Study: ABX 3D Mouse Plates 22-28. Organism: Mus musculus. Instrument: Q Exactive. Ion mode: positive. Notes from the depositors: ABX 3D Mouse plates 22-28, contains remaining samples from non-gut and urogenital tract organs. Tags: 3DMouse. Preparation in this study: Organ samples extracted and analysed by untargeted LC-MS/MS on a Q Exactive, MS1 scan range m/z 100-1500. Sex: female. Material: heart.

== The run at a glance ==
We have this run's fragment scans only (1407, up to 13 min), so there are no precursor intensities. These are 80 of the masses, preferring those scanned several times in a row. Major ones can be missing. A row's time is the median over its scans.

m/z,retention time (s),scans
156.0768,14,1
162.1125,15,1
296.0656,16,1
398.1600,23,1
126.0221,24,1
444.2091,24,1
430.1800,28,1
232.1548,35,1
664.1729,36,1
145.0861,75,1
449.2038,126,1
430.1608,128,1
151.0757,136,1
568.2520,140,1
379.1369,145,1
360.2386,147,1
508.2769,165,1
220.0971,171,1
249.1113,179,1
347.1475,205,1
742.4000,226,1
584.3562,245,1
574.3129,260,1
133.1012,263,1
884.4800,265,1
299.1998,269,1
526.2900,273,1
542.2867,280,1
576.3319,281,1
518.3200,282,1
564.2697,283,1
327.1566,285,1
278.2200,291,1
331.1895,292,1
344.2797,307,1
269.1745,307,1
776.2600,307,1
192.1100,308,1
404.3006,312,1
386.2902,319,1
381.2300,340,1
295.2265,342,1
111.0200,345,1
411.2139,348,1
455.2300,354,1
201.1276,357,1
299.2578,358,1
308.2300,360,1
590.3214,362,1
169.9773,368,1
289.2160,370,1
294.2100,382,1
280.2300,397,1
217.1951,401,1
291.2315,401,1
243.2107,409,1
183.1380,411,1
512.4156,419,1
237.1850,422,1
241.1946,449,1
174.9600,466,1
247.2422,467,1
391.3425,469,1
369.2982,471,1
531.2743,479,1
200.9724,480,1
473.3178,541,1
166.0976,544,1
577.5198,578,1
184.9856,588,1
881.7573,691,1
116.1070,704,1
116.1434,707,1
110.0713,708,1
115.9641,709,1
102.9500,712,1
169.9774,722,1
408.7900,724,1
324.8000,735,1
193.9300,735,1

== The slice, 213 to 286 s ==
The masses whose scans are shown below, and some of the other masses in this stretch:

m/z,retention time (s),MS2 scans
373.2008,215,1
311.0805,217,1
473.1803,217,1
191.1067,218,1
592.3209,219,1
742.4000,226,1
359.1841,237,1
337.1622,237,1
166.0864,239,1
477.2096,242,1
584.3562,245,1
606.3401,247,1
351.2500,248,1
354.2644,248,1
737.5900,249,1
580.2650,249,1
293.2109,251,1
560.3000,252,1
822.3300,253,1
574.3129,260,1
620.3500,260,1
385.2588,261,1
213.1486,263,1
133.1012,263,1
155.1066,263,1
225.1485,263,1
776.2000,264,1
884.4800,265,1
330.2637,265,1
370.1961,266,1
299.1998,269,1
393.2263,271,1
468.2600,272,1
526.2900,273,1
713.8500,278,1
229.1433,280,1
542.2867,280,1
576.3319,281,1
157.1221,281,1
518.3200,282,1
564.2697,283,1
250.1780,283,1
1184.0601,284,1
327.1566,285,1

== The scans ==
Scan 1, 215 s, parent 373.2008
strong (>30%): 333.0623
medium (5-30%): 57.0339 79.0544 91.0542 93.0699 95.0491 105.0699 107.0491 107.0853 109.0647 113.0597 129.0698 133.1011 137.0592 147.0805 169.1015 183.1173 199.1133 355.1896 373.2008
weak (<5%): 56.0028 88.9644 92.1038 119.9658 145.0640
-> Composition C22H29O5+; not identified further.

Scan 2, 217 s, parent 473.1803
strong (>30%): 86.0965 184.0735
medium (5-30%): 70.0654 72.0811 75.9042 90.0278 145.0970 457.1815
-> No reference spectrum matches. No confident formula. Low-mass fragments fit 145.0970 C6H13N2O2+, 86.0965 C5H12N+, 72.0811 C4H10N+, 70.0654 C4H8N+.

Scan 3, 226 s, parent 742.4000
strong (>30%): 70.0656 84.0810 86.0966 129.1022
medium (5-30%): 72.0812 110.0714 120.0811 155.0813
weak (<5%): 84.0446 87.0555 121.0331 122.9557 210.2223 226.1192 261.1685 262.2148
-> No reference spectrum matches. No confident formula. Low-mass fragments fit 129.1022 C6H13N2O+, 120.0811 C8H10N+, 110.0714 C5H8N3+, 86.0966 C5H12N+, 84.0810 C5H10N+, 72.0812 C4H10N+, 70.0656 C4H8N+. Possible markers: 120.0811 (phenylalanine immonium), 110.0714 (histidine immonium), 86.0966 (leucine or isoleucine immonium).

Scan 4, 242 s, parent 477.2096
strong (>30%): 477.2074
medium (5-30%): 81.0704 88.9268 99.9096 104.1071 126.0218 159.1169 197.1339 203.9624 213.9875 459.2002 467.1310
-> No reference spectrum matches. No confident formula. Neutral losses: H2O to 459.2002. Low-mass fragments fit 159.1169 C12H15+, 104.1071 C5H14NO+, 81.0704 C6H9+. Possible markers: 104.1071 (choline).

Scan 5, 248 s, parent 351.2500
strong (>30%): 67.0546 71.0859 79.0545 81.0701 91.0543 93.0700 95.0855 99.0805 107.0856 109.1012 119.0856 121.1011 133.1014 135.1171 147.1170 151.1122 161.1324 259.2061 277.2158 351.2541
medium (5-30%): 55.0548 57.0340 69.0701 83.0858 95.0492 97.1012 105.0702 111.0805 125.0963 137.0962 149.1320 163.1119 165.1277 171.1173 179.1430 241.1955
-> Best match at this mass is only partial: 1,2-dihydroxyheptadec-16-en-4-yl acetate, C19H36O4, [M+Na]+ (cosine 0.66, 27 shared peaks). Ranked ion formulas (unconfirmed): C19H36NaO4+ 0.09. Low-mass fragments fit 151.1122 C10H15O+, 149.1320 C11H17+, 147.1170 C11H15+, 137.0962 C9H13O+, 135.1171 C10H15+, 133.1014 C10H13+, 125.0963 C8H13O+, 121.1011 C9H13+, 119.0856 C9H11+, 111.0805 C7H11O+, 109.1012 C8H13+, 107.0856 C8H11+, 105.0702 C8H9+, 99.0805 C6H11O+, 97.1012 C7H13+, 95.0855 C7H11+, 95.0492 C6H7O+, 93.0700 C7H9+, 91.0543 C7H7+, 83.0858 C6H11+, 81.0701 C6H9+, 79.0545 C6H7+, 71.0859 C5H11+, 69.0701 C5H9+, 67.0546 C5H7+, 57.0340 C3H5O+, 55.0548 C4H7+. Possible markers: 91.0543 (benzyl or tropylium).

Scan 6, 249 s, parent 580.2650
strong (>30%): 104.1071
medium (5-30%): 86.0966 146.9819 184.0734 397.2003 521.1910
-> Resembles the [M+Na]+ spectrum of LPC 10:0 (m/z 434.2278); the precursor differs by +C9H6O2. Ion C27H44NNaO9P+, neutral C27H44NO9P. The link is tentative.
Peak assignments: m/z 521.1910 C24H35NaO9P+ loss of C3H9N; m/z 146.9819 C2H5NaO4P+; m/z 104.1071 C5H14NO+; m/z 86.0966 C5H12N+

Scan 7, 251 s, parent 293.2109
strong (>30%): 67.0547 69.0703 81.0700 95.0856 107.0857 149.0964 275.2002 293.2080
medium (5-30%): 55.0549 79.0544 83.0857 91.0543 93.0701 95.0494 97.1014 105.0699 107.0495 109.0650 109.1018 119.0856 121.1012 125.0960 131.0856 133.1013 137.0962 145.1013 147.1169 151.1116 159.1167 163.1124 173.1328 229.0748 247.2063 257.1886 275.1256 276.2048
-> [M+H-2H2O]+ of FA 18:2;O3, C18H32O5; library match, given at the level the spectrum supports.
Peak assignments: m/z 293.2080 C18H29O3+ (precursor); m/z 275.2002 C18H27O2+ loss of H2O; m/z 247.2063 C17H27O+ loss of CH2O2; m/z 173.1328 C13H17+; m/z 163.1124 C11H15O+; m/z 159.1167 C12H15+; m/z 151.1116 C10H15O+; m/z 149.0964 C10H13O+; m/z 147.1169 C11H15+; m/z 145.1013 C11H13+; m/z 137.0962 C9H13O+; m/z 133.1013 C10H13+; m/z 131.0856 C10H11+; m/z 125.0960 C8H13O+; m/z 121.1012 C9H13+; m/z 119.0856 C9H11+; m/z 109.1018 C8H13+; m/z 109.0650 C7H9O+; m/z 107.0857 C8H11+; m/z 107.0495 C7H7O+; m/z 105.0699 C8H9+; m/z 97.1014 C7H13+; m/z 95.0856 C7H11+; m/z 95.0494 C6H7O+; m/z 93.0701 C7H9+; m/z 91.0543 C7H7+; m/z 83.0857 C6H11+; m/z 81.0700 C6H9+; m/z 79.0544 C6H7+; m/z 69.0703 C5H9+; m/z 67.0547 C5H7+; m/z 55.0549 C4H7+

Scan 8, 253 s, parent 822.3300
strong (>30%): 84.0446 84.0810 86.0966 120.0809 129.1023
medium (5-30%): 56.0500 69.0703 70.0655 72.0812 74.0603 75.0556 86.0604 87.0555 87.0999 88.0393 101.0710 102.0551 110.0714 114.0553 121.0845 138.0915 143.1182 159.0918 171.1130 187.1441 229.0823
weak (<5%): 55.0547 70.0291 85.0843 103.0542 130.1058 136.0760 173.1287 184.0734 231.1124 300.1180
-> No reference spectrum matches. No confident formula. Low-mass fragments fit 171.1130 C8H15N2O2+, 159.0918 C10H11N2+, 143.1182 C7H15N2O+, 138.0915 C8H12NO+, 129.1023 C6H13N2O+, 120.0809 C8H10N+, 114.0553 C5H8NO2+, 110.0714 C5H8N3+, 102.0551 C4H8NO2+, 101.0710 C4H9N2O+, 88.0393 C3H6NO2+, 87.0555 C3H7N2O+, 86.0966 C5H12N+, 86.0604 C4H8NO+, 84.0810 C5H10N+, 84.0446 C4H6NO+, 75.0556 C2H7N2O+, 74.0603 C3H8NO+, 72.0812 C4H10N+, 70.0655 C4H8N+, 69.0703 C5H9+, 56.0500 C3H6N+. Possible markers: 120.0809 (phenylalanine immonium), 110.0714 (histidine immonium), 84.0810 (lysine or pipecolate immonium).

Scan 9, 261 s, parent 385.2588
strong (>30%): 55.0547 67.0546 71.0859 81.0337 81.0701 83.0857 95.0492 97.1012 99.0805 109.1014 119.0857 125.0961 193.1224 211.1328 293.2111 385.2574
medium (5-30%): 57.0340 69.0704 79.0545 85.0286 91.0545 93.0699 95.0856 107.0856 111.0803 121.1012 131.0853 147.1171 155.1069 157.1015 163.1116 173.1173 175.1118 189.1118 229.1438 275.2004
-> Composition C21H37O6+; not identified further. Estimated probability 0.98.
Peak assignments: m/z 385.2574 C21H37O6+ (precursor); m/z 293.2111 C18H29O3+ loss of C3H8O3; m/z 275.2004 C18H27O2+; m/z 229.1438 C12H21O4+; m/z 211.1328 C12H19O3+; m/z 193.1224 C12H17O2+; m/z 189.1118 C9H17O4+; m/z 175.1118 C12H15O+; m/z 173.1173 C9H17O3+; m/z 163.1116 C11H15O+; m/z 157.1015 C12H13+; m/z 155.1069 C9H15O2+; m/z 147.1171 C11H15+; m/z 131.0853 C10H11+; m/z 125.0961 C8H13O+; m/z 121.1012 C9H13+; m/z 119.0857 C9H11+; m/z 111.0803 C7H11O+; m/z 109.1014 C8H13+; m/z 107.0856 C8H11+; m/z 99.0805 C6H11O+; m/z 97.1012 C7H13+; m/z 95.0856 C7H11+; m/z 95.0492 C6H7O+; m/z 93.0699 C7H9+; m/z 91.0545 C7H7+; m/z 85.0286 C4H5O2+; m/z 83.0857 C6H11+; m/z 81.0701 C6H9+; m/z 81.0337 C5H5O+; m/z 79.0545 C6H7+; m/z 71.0859 C5H11+; m/z 69.0704 C5H9+; m/z 67.0546 C5H7+; m/z 57.0340 C3H5O+; m/z 55.0547 C4H7+

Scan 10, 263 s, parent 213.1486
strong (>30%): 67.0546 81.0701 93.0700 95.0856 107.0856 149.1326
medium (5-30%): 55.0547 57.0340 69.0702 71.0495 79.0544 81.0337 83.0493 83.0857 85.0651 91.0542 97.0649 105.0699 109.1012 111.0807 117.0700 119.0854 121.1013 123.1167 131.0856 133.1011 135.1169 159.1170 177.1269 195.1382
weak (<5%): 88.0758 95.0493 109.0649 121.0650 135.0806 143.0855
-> Composition C12H21O3+; not identified further. Estimated probability 1.00.
Peak assignments: m/z 195.1382 C12H19O2+ loss of H2O; m/z 177.1269 C12H17O+ loss of 2 H2O; m/z 159.1170 C12H15+ loss of 3 H2O; m/z 149.1326 C11H17+ loss of CH2O2 + H2O; m/z 143.0855 C11H11+; m/z 135.1169 C10H15+ loss of C2H6O3; m/z 133.1011 C10H13+; m/z 131.0856 C10H11+; m/z 123.1167 C9H15+ loss of C3H6O3; m/z 121.1013 C9H13+ loss of C3H8O3; m/z 119.0854 C9H11+; m/z 117.0700 C9H9+; m/z 111.0807 C7H11O+; m/z 109.1012 C8H13+; m/z 109.0649 C7H9O+; m/z 107.0856 C8H11+; m/z 105.0699 C8H9+; m/z 97.0649 C6H9O+; m/z 95.0856 C7H11+; m/z 95.0493 C6H7O+; m/z 93.0700 C7H9+; m/z 91.0542 C7H7+; m/z 85.0651 C5H9O+; m/z 83.0857 C6H11+; m/z 83.0493 C5H7O+; m/z 81.0701 C6H9+; m/z 81.0337 C5H5O+; m/z 79.0544 C6H7+; m/z 71.0495 C4H7O+; m/z 69.0702 C5H9+; m/z 67.0546 C5H7+; m/z 57.0340 C3H5O+; m/z 55.0547 C4H7+

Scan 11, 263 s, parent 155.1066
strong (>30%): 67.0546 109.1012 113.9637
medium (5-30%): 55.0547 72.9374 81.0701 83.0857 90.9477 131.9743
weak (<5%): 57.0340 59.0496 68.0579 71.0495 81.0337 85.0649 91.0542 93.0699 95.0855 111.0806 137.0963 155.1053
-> Composition C9H15O2+; not identified further. Estimated probability 1.00.
Peak assignments: m/z 155.1053 C9H15O2+ (precursor); m/z 109.1012 C8H13+ loss of CH2O2; m/z 95.0855 C7H11+ loss of C2H4O2; m/z 91.0542 C7H7+; m/z 83.0857 C6H11+ loss of C3H4O2; m/z 81.0701 C6H9+ loss of C3H6O2; m/z 67.0546 C5H7+ loss of C4H8O2; m/z 59.0496 C3H7O+ loss of C6H8O; m/z 55.0547 C4H7+

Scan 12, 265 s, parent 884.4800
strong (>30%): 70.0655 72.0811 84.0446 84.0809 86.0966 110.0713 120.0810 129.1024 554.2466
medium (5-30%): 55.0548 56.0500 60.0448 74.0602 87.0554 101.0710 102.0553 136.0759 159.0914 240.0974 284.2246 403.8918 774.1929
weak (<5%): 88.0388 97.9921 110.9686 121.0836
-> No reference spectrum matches. No confident formula. Low-mass fragments fit 159.0914 C10H11N2+, 136.0759 C8H10NO+, 129.1024 C6H13N2O+, 120.0810 C8H10N+, 110.0713 C5H8N3+, 102.0553 C4H8NO2+, 101.0710 C4H9N2O+, 87.0554 C3H7N2O+, 86.0966 C5H12N+, 84.0809 C5H10N+, 84.0446 C4H6NO+, 74.0602 C3H8NO+, 72.0811 C4H10N+, 70.0655 C4H8N+, 60.0448 C2H6NO+, 56.0500 C3H6N+, 55.0548 C4H7+. Possible markers: 120.0810 (phenylalanine immonium), 110.0713 (histidine immonium), 86.0966 (leucine or isoleucine immonium).

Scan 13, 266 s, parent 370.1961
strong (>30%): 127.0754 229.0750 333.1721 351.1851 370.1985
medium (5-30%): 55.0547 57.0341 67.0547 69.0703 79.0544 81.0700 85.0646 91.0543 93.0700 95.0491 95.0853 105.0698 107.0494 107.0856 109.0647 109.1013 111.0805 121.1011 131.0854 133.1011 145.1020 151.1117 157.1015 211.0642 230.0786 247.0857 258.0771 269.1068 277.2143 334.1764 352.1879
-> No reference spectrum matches. No confident formula. Neutral losses: 2 H2O to 334.1764. Low-mass fragments fit 157.1015 C12H13+, 151.1117 C10H15O+, 145.1020 C11H13+, 133.1011 C10H13+, 131.0854 C10H11+, 127.0754 C7H11O2+, 121.1011 C9H13+, 111.0805 C7H11O+, 109.1013 C8H13+, 109.0647 C7H9O+, 107.0856 C8H11+, 107.0494 C7H7O+, 105.0698 C8H9+, 95.0853 C7H11+, 95.0491 C6H7O+, 93.0700 C7H9+, 91.0543 C7H7+, 85.0646 C5H9O+, 81.0700 C6H9+, 79.0544 C6H7+, 69.0703 C5H9+, 67.0547 C5H7+, 57.0341 C3H5O+, 55.0547 C4H7+.

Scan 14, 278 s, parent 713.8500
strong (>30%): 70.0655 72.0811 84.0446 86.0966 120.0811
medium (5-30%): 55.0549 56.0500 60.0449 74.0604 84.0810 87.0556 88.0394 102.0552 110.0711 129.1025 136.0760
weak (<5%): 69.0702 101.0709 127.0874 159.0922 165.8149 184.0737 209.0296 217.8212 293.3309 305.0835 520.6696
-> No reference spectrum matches. No confident formula. Low-mass fragments fit 136.0760 C8H10NO+, 129.1025 C6H13N2O+, 120.0811 C8H10N+, 110.0711 C5H8N3+, 102.0552 C4H8NO2+, 88.0394 C3H6NO2+, 87.0556 C3H7N2O+, 86.0966 C5H12N+, 84.0810 C5H10N+, 84.0446 C4H6NO+, 74.0604 C3H8NO+, 72.0811 C4H10N+, 70.0655 C4H8N+, 60.0449 C2H6NO+, 56.0500 C3H6N+, 55.0549 C4H7+. Possible markers: 136.0760 (tyrosine immonium), 120.0811 (phenylalanine immonium), 110.0711 (histidine immonium).

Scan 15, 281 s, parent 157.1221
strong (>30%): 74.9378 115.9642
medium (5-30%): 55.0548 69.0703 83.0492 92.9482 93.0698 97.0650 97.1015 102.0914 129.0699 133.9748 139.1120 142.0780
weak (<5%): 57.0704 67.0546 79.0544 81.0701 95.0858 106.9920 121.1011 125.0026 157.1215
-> Composition C9H17O2+; not identified further. A better scan would help confirm this. Some main peaks are unassigned, so the spectrum may be mixed.

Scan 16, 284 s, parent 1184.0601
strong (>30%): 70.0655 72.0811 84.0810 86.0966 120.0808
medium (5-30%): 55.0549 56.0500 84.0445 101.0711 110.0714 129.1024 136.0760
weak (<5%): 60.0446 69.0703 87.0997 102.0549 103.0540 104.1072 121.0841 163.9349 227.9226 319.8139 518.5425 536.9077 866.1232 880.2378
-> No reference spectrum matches. No confident formula. Low-mass fragments fit 136.0760 C8H10NO+, 129.1024 C6H13N2O+, 120.0808 C8H10N+, 110.0714 C5H8N3+, 101.0711 C4H9N2O+, 86.0966 C5H12N+, 84.0810 C5H10N+, 84.0445 C4H6NO+, 72.0811 C4H10N+, 70.0655 C4H8N+, 56.0500 C3H6N+, 55.0549 C4H7+. Possible markers: 136.0760 (tyrosine immonium), 120.0808 (phenylalanine immonium), 110.0714 (histidine immonium).

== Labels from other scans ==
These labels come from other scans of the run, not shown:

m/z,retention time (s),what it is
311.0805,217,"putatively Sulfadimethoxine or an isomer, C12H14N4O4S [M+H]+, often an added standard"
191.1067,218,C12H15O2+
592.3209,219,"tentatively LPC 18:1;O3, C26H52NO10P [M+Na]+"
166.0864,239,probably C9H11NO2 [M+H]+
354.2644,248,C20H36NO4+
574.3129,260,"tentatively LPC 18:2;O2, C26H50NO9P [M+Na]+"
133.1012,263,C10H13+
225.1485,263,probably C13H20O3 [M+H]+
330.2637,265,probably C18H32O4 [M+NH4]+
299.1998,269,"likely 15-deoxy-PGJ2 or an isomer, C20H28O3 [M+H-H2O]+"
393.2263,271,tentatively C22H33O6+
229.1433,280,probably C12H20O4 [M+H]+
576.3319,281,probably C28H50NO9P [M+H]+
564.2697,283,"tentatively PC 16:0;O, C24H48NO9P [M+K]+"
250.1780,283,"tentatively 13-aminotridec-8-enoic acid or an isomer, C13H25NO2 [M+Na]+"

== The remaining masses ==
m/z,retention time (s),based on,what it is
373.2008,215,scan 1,probably C22H29O5+
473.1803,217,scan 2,unassigned
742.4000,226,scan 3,unassigned
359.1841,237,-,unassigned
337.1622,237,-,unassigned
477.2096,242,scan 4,unassigned
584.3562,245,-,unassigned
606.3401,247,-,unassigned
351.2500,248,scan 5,unassigned
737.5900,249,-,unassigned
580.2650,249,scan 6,probably C27H44NO9P [M+Na]+
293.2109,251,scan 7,"putatively FA 18:2;O3, C18H32O5 [M+H-2H2O]+"
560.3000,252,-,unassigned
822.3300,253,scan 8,unassigned
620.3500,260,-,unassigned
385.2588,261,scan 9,C21H37O6+
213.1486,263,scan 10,C12H21O3+
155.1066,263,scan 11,C9H15O2+
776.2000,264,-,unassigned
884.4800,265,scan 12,unassigned
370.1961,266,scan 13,unassigned
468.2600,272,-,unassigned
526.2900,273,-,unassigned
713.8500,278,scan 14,unassigned
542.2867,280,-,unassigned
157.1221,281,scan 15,probably C9H17O2+ (the spectrum may be mixed)
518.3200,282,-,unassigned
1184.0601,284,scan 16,unassigned
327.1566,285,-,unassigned